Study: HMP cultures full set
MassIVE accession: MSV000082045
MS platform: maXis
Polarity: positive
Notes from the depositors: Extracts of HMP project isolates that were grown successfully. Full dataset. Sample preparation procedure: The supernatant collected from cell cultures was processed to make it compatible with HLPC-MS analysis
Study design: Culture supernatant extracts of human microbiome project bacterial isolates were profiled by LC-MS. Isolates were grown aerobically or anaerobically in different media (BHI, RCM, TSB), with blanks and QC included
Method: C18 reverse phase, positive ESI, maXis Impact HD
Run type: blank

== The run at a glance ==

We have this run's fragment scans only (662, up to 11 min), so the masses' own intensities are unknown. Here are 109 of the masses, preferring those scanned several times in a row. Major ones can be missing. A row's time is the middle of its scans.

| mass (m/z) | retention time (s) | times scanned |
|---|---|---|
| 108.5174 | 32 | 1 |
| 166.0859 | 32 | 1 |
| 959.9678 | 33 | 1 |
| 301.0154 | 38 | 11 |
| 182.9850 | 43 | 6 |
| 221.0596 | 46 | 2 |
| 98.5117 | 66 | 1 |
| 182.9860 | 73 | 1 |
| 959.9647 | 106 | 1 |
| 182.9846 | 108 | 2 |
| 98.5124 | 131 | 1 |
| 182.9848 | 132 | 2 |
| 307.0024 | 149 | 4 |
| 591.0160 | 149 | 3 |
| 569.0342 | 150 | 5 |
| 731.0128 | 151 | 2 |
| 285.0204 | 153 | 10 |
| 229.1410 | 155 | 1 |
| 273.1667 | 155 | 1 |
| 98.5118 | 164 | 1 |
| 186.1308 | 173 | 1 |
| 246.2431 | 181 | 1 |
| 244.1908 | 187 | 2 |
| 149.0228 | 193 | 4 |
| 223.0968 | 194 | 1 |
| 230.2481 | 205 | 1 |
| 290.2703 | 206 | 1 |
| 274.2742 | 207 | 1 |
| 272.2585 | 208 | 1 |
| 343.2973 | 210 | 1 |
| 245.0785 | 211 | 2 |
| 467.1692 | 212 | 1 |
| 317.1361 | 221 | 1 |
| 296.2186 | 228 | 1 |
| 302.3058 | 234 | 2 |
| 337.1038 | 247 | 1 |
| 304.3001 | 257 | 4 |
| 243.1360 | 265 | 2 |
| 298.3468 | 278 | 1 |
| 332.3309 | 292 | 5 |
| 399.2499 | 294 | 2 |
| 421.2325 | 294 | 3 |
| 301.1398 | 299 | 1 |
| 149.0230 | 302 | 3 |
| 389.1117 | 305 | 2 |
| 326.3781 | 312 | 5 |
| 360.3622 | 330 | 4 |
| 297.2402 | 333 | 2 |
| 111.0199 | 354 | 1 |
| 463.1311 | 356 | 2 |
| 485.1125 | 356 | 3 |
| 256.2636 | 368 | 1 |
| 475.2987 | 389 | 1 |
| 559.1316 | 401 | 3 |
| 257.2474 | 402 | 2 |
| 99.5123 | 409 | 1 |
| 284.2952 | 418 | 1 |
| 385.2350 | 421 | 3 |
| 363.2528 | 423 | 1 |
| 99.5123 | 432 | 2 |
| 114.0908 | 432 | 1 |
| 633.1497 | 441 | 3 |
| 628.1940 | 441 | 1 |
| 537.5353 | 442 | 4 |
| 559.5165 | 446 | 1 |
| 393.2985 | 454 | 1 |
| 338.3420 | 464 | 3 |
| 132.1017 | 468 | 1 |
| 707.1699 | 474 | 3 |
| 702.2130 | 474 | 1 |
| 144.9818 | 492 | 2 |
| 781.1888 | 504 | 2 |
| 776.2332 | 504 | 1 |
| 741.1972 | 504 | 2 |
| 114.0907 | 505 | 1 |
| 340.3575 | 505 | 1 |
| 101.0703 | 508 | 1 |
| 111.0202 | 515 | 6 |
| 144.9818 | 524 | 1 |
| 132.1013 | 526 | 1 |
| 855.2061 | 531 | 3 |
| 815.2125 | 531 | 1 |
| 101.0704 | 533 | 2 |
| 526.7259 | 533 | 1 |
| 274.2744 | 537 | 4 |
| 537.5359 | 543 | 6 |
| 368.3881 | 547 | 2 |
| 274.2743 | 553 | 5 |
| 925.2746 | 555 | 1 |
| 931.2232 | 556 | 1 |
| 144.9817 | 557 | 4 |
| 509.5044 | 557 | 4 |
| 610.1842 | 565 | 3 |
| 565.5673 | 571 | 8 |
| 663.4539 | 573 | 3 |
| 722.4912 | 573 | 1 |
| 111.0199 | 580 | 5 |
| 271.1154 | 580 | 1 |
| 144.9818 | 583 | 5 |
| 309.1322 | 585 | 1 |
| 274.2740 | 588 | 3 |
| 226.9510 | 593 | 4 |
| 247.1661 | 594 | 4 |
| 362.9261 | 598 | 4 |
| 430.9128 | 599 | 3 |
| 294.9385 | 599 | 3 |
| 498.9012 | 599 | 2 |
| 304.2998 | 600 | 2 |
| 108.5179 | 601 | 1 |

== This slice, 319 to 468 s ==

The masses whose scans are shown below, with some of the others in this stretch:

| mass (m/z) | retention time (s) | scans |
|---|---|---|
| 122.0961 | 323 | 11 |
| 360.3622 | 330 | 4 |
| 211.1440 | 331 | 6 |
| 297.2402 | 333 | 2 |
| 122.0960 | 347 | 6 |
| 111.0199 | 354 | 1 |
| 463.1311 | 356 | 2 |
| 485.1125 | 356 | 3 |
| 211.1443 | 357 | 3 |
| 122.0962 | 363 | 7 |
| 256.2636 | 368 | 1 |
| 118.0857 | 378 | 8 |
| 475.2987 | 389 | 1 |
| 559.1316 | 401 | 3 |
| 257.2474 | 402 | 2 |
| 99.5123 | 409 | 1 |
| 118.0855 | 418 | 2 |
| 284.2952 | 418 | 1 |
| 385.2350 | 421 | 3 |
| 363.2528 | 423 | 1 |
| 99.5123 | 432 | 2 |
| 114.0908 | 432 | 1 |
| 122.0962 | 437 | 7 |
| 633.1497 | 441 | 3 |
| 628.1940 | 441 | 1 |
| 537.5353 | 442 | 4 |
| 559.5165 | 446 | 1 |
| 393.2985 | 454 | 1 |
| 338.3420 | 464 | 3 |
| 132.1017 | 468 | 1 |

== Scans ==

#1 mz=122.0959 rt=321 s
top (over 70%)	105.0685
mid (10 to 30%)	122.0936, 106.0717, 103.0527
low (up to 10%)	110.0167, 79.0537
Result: Ion formula C8H12N+; adduct and structure open. Likely class: Benzene and substituted derivatives. A better scan would help confirm this.
Peaks: 79.0537: C6H7+; 105.0685: C8H9+

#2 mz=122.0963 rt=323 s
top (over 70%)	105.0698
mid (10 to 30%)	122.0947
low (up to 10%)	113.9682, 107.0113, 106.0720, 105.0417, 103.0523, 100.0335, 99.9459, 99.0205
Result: Ion formula C8H12N+; adduct and structure open. A better scan would help confirm this.
Peaks: 105.0698: C8H9+; 122.0947: C8H12N+ precursor

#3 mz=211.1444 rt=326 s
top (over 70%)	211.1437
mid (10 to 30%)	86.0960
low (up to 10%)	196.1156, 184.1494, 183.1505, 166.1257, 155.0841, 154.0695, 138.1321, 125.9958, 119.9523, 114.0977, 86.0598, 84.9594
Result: Likely formula C11H18N2O2 ([M+H]+, ion C11H19N2O2+).

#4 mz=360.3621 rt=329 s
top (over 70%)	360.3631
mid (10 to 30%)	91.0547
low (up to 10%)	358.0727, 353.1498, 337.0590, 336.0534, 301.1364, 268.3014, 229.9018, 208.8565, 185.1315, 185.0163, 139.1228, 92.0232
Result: Tentatively Cetalkonium, CCCCCCCCCCCCCCCC[N+](C)(C)Cc1ccccc1 or a related isomer (C25H46N, [M]+).

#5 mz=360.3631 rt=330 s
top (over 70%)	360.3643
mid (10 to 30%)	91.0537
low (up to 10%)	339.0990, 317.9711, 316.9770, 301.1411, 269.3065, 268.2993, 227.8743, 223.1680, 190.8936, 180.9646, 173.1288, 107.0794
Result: Tentatively Cetalkonium, CCCCCCCCCCCCCCCC[N+](C)(C)Cc1ccccc1 or a related isomer (C25H46N, [M]+). Likely class: Benzene and substituted derivatives.
Peaks: 91.0537: C7H7+; 268.2993: C18H38N+; 360.3643: C25H46N+ precursor

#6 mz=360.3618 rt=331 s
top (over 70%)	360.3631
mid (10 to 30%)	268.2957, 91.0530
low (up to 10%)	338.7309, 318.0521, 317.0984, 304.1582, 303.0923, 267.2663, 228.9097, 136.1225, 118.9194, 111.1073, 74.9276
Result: Tentatively Cetalkonium, CCCCCCCCCCCCCCCC[N+](C)(C)Cc1ccccc1 or a related isomer (C25H46N, [M]+).

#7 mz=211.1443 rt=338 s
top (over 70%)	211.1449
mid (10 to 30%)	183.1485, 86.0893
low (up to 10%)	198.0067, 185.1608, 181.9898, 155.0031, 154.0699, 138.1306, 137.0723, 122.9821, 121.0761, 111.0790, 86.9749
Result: Ion formula probably C11H19N2O2+.

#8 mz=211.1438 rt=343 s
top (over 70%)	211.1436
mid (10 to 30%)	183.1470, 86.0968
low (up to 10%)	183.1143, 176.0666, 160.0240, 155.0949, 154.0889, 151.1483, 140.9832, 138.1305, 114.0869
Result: Likely formula C11H18N2O2 ([M+H]+, ion C11H19N2O2+).

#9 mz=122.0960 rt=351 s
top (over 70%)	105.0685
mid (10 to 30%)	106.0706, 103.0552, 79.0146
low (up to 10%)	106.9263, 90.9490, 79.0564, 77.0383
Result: Ion formula probably C8H12N+. A better scan would help confirm this.
Peaks: 77.0383: C6H5+; 105.0685: C8H9+

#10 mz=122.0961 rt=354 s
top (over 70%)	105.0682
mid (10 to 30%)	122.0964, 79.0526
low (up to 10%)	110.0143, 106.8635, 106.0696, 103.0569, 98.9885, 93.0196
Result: Ion formula C8H12N+; adduct and structure open. A better scan would help confirm this.

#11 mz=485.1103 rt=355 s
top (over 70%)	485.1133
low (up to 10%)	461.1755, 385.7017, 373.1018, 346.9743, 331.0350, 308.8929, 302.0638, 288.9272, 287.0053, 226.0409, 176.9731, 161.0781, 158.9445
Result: Ion formula probably C23H21F3N2NaO3S+. Another ion of the same compound would help confirm this.

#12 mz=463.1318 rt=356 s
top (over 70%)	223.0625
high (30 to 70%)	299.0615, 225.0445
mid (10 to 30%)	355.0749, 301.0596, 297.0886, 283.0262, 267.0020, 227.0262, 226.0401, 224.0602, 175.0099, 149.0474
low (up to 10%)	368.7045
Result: Reads as siloxane background ion.

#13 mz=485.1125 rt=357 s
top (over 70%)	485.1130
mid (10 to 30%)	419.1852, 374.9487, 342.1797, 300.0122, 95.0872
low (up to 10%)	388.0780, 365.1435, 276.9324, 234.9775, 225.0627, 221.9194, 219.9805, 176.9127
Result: Ion formula probably C23H21F3N2NaO3S+. Another ion of the same compound would help confirm this.

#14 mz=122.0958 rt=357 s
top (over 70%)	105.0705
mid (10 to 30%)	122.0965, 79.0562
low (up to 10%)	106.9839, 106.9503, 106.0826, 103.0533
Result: Ion formula probably C8H12N+. A better scan would help confirm this.
Peaks: 105.0705: C8H9+; 122.0965: C8H12N+ precursor

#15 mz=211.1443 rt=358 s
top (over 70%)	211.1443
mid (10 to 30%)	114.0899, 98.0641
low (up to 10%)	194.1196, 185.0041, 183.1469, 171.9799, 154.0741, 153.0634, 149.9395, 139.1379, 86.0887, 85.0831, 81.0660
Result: Likely formula C11H18N2O2 ([M+H]+, ion C11H19N2O2+).

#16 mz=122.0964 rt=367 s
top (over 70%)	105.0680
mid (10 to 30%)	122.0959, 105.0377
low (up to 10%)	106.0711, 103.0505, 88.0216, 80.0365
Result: Ion formula probably C8H12N+. A better scan would help confirm this.

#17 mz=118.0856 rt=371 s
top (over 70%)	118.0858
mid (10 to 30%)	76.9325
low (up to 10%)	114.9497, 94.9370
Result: Ion formula C5H12NO2+; adduct and structure open. A better scan would help confirm this.

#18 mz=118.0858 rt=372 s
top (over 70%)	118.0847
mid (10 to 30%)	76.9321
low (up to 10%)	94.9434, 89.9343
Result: Ion formula C5H12NO2+; adduct and structure open.

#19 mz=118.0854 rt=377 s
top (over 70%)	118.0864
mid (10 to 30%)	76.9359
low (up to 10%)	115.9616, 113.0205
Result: Ion formula probably C5H12NO2+. A better scan would help confirm this.

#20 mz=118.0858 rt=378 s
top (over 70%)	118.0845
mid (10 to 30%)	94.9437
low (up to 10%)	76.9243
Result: Ion formula probably C5H12NO2+. A better scan would help confirm this.

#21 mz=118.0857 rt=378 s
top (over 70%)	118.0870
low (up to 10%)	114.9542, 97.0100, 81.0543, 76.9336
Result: Ion formula probably C5H12NO2+. A better scan would help confirm this.

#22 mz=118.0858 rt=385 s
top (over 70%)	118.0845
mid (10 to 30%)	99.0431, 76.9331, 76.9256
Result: Ion formula probably C5H12NO2+.

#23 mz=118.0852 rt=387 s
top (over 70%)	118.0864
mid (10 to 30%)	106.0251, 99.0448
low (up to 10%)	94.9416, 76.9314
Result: Ion formula probably C5H12NO2+. A better scan would help confirm this.

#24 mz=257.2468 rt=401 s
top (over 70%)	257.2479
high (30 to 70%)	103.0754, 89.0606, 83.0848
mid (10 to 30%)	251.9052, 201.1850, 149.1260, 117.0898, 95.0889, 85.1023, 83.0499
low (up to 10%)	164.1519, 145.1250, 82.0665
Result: Likely formula C16H32O2 ([M+H]+, ion C16H33O2+). Likely class: Fatty Acyls.
Peaks: 83.0499: C5H7O+; 83.0848: C6H11+; 103.0754: C5H11O2+; 117.0898: C6H13O2+; 201.1850: C12H25O2+; 257.2479: C16H33O2+ precursor
Possible structures for C16H32O2 [M+H]+ (probability): Methyl pentadecanoate, CCCCCCCCCCCCCCC(=O)OC: 20%; Ethyl myristate, CCCCCCCCCCCCCC(=O)OCC: 8%; Palmitic acid, CCCCCCCCCCCCCCCC(=O)O: 5%; other: 67%

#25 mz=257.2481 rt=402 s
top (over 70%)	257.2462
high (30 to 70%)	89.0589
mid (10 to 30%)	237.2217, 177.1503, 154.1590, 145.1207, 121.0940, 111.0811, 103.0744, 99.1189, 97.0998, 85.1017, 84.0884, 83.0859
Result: Likely formula C16H32O2 ([M+H]+, ion C16H33O2+).
Peaks: 83.0859: C6H11+; 85.1017: C6H13+; 97.0998: C7H13+; 103.0744: C5H11O2+; 111.0811: C7H11O+; 145.1207: C8H17O2+; 257.2462: C16H33O2+ precursor
Possible structures for C16H32O2 [M+H]+ (probability): Methyl pentadecanoate, CCCCCCCCCCCCCCC(=O)OC: 9%; Palmitic acid, CCCCCCCCCCCCCCCC(=O)O: 4%; Ethyl myristate, CCCCCCCCCCCCCC(=O)OCC: 3%; other: 84%

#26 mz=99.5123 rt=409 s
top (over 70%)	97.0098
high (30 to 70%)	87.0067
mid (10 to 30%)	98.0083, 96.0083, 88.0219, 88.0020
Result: Formula: undetermined. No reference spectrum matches.

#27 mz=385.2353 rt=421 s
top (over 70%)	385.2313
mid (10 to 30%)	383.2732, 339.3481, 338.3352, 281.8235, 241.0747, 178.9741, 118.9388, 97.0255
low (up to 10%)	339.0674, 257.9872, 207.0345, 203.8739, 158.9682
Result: Ion formula probably C22H34NaO4+. A better scan would help confirm this.

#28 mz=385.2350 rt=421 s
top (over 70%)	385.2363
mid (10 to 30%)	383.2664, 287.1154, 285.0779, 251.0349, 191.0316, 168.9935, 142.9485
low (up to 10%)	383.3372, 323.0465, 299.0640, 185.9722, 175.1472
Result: Ion formula probably C22H34NaO4+. A better scan would help confirm this.

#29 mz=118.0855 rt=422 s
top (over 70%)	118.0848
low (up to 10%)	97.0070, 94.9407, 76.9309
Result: Ion formula probably C5H12NO2+. A better scan would help confirm this.

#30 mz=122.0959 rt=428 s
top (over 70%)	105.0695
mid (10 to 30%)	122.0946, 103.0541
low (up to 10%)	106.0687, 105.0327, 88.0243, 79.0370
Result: Ion formula C8H12N+; adduct and structure open. A better scan would help confirm this.
Peaks: 105.0695: C8H9+; 122.0946: C8H12N+ precursor

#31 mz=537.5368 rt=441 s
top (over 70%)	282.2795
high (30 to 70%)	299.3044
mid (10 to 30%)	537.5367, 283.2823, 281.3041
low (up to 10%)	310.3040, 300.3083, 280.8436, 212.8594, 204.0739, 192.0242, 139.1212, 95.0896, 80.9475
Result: Tentatively N-[2-(hexadecanoylamino)ethyl]hexadecanamide, CCCCCCCCCCCCCCCC(=O)NCCNC(=O)CCCCCCCCCCCCCCC or a related isomer (C34H68N2O2, [M+H]+). Likely class: Fatty Acyls. A better scan would help confirm this.
Peaks: 282.2795: C18H36NO+; 299.3044: C18H39N2O+; 537.5367: C34H69N2O2+ precursor

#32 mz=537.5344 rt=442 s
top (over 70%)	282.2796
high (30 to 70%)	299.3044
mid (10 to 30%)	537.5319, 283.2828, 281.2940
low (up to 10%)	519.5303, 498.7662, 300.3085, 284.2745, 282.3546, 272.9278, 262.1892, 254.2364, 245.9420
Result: Tentatively N-[2-(hexadecanoylamino)ethyl]hexadecanamide, CCCCCCCCCCCCCCCC(=O)NCCNC(=O)CCCCCCCCCCCCCCC or a related isomer (C34H68N2O2, [M+H]+). Likely class: Fatty Acyls.
Peaks: 281.2940: C18H37N2+; 282.2796: C18H36NO+; 299.3044: C18H39N2O+; 537.5319: C34H69N2O2+ precursor

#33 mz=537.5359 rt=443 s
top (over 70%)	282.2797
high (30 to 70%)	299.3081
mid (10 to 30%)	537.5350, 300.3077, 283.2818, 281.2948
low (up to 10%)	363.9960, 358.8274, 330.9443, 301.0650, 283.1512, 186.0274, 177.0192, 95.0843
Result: Tentatively N-[2-(hexadecanoylamino)ethyl]hexadecanamide, CCCCCCCCCCCCCCCC(=O)NCCNC(=O)CCCCCCCCCCCCCCC or a related isomer (C34H68N2O2, [M+H]+). Likely class: Fatty Acyls. A better scan would help confirm this.
Peaks: 281.2948: C18H37N2+; 282.2797: C18H36NO+; 537.5350: C34H69N2O2+ precursor

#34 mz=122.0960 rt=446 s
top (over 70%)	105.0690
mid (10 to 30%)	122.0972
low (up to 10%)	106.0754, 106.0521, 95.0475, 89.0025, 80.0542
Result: Ion formula C8H12N+; adduct and structure open. A better scan would help confirm this.
Peaks: 105.0690: C8H9+; 122.0972: C8H12N+ precursor

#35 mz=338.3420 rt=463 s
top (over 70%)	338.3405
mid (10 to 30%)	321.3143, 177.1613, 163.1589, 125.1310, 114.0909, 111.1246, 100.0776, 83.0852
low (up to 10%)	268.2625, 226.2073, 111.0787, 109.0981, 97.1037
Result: Tentatively the lipid FA 22:1 amide (C22H43NO, [M+H]+).

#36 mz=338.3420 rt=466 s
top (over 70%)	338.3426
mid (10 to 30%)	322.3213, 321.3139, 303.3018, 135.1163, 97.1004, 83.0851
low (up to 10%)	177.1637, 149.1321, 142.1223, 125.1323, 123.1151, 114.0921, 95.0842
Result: Tentatively the lipid FA 22:1 amide (C22H43NO, [M+H]+).
Peaks: 83.0851: C6H11+; 95.0842: C7H11+; 97.1004: C7H13+; 114.0921: C6H12NO+; 125.1323: C9H17+; 135.1163: C10H15+; 142.1223: C8H16NO+; 149.1321: C11H17+; 177.1637: C13H21+; 303.3018: C22H39+; 321.3139: C22H41O+; 338.3426: C22H44NO+ precursor

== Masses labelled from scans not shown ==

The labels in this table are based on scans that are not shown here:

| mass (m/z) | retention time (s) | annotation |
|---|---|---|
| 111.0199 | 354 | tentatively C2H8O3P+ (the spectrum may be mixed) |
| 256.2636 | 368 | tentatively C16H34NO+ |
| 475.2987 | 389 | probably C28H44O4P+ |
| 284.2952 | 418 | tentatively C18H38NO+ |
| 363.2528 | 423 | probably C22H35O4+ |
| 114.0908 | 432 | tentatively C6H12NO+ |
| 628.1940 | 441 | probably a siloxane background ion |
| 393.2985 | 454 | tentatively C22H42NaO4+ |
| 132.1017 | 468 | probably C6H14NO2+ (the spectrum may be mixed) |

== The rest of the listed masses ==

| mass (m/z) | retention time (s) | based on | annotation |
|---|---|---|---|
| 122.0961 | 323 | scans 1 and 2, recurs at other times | probably C8H12N+ (perhaps background, or a peak's tail) |
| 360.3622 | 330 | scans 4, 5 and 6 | tentatively Cetalkonium or an isomer, C25H46N [M]+, usually a lab contaminant |
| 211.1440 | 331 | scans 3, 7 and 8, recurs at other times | probably C11H18N2O2 [M+H]+ (perhaps background, or a peak's tail) |
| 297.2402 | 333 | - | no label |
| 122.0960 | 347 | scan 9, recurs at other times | tentatively C8H12N+ (perhaps background, or a peak's tail) |
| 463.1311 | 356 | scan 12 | probably a siloxane background ion |
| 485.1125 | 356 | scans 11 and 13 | tentatively C23H21F3N2NaO3S+ |
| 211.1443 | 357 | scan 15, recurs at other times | probably C11H18N2O2 [M+H]+ (perhaps background, or a peak's tail) |
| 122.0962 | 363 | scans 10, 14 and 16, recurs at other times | probably C8H12N+ (perhaps background, or a peak's tail) |
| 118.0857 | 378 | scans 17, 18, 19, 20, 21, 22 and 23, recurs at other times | probably C5H12NO2+ (perhaps background, or a peak's tail) |
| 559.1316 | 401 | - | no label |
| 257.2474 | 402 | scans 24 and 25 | probably C16H32O2 [M+H]+ |
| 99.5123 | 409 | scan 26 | no label |
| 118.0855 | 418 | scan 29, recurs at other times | tentatively C5H12NO2+ (perhaps background, or a peak's tail) |
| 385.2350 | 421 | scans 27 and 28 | tentatively C22H34NaO4+ |
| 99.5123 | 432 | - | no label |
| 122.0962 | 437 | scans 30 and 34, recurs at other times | probably C8H12N+ (perhaps background, or a peak's tail) |
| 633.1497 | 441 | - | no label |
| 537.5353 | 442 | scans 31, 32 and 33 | tentatively N-[2-(hexadecanoylamino)ethyl]hexadecanamide or an isomer, C34H68N2O2 [M+H]+, usually a lab contaminant |
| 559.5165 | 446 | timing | probably [M+Na]+ of the molecule that gives 537.5353 (tentatively N-[2-(hexadecanoylamino)ethyl]hexadecanamide or an isomer), usually a lab contaminant |
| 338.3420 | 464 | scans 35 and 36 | tentatively FA 22:1 amide, C22H43NO [M+H]+, usually a lab contaminant |

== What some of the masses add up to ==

- At 442 s, 2 masses probably come from one molecule, tentatively N-[2-(hexadecanoylamino)ethyl]hexadecanamide or an isomer (C34H68N2O2), usually a lab contaminant: 537.5353 [M+H]+ and 559.5165 [M+Na]+.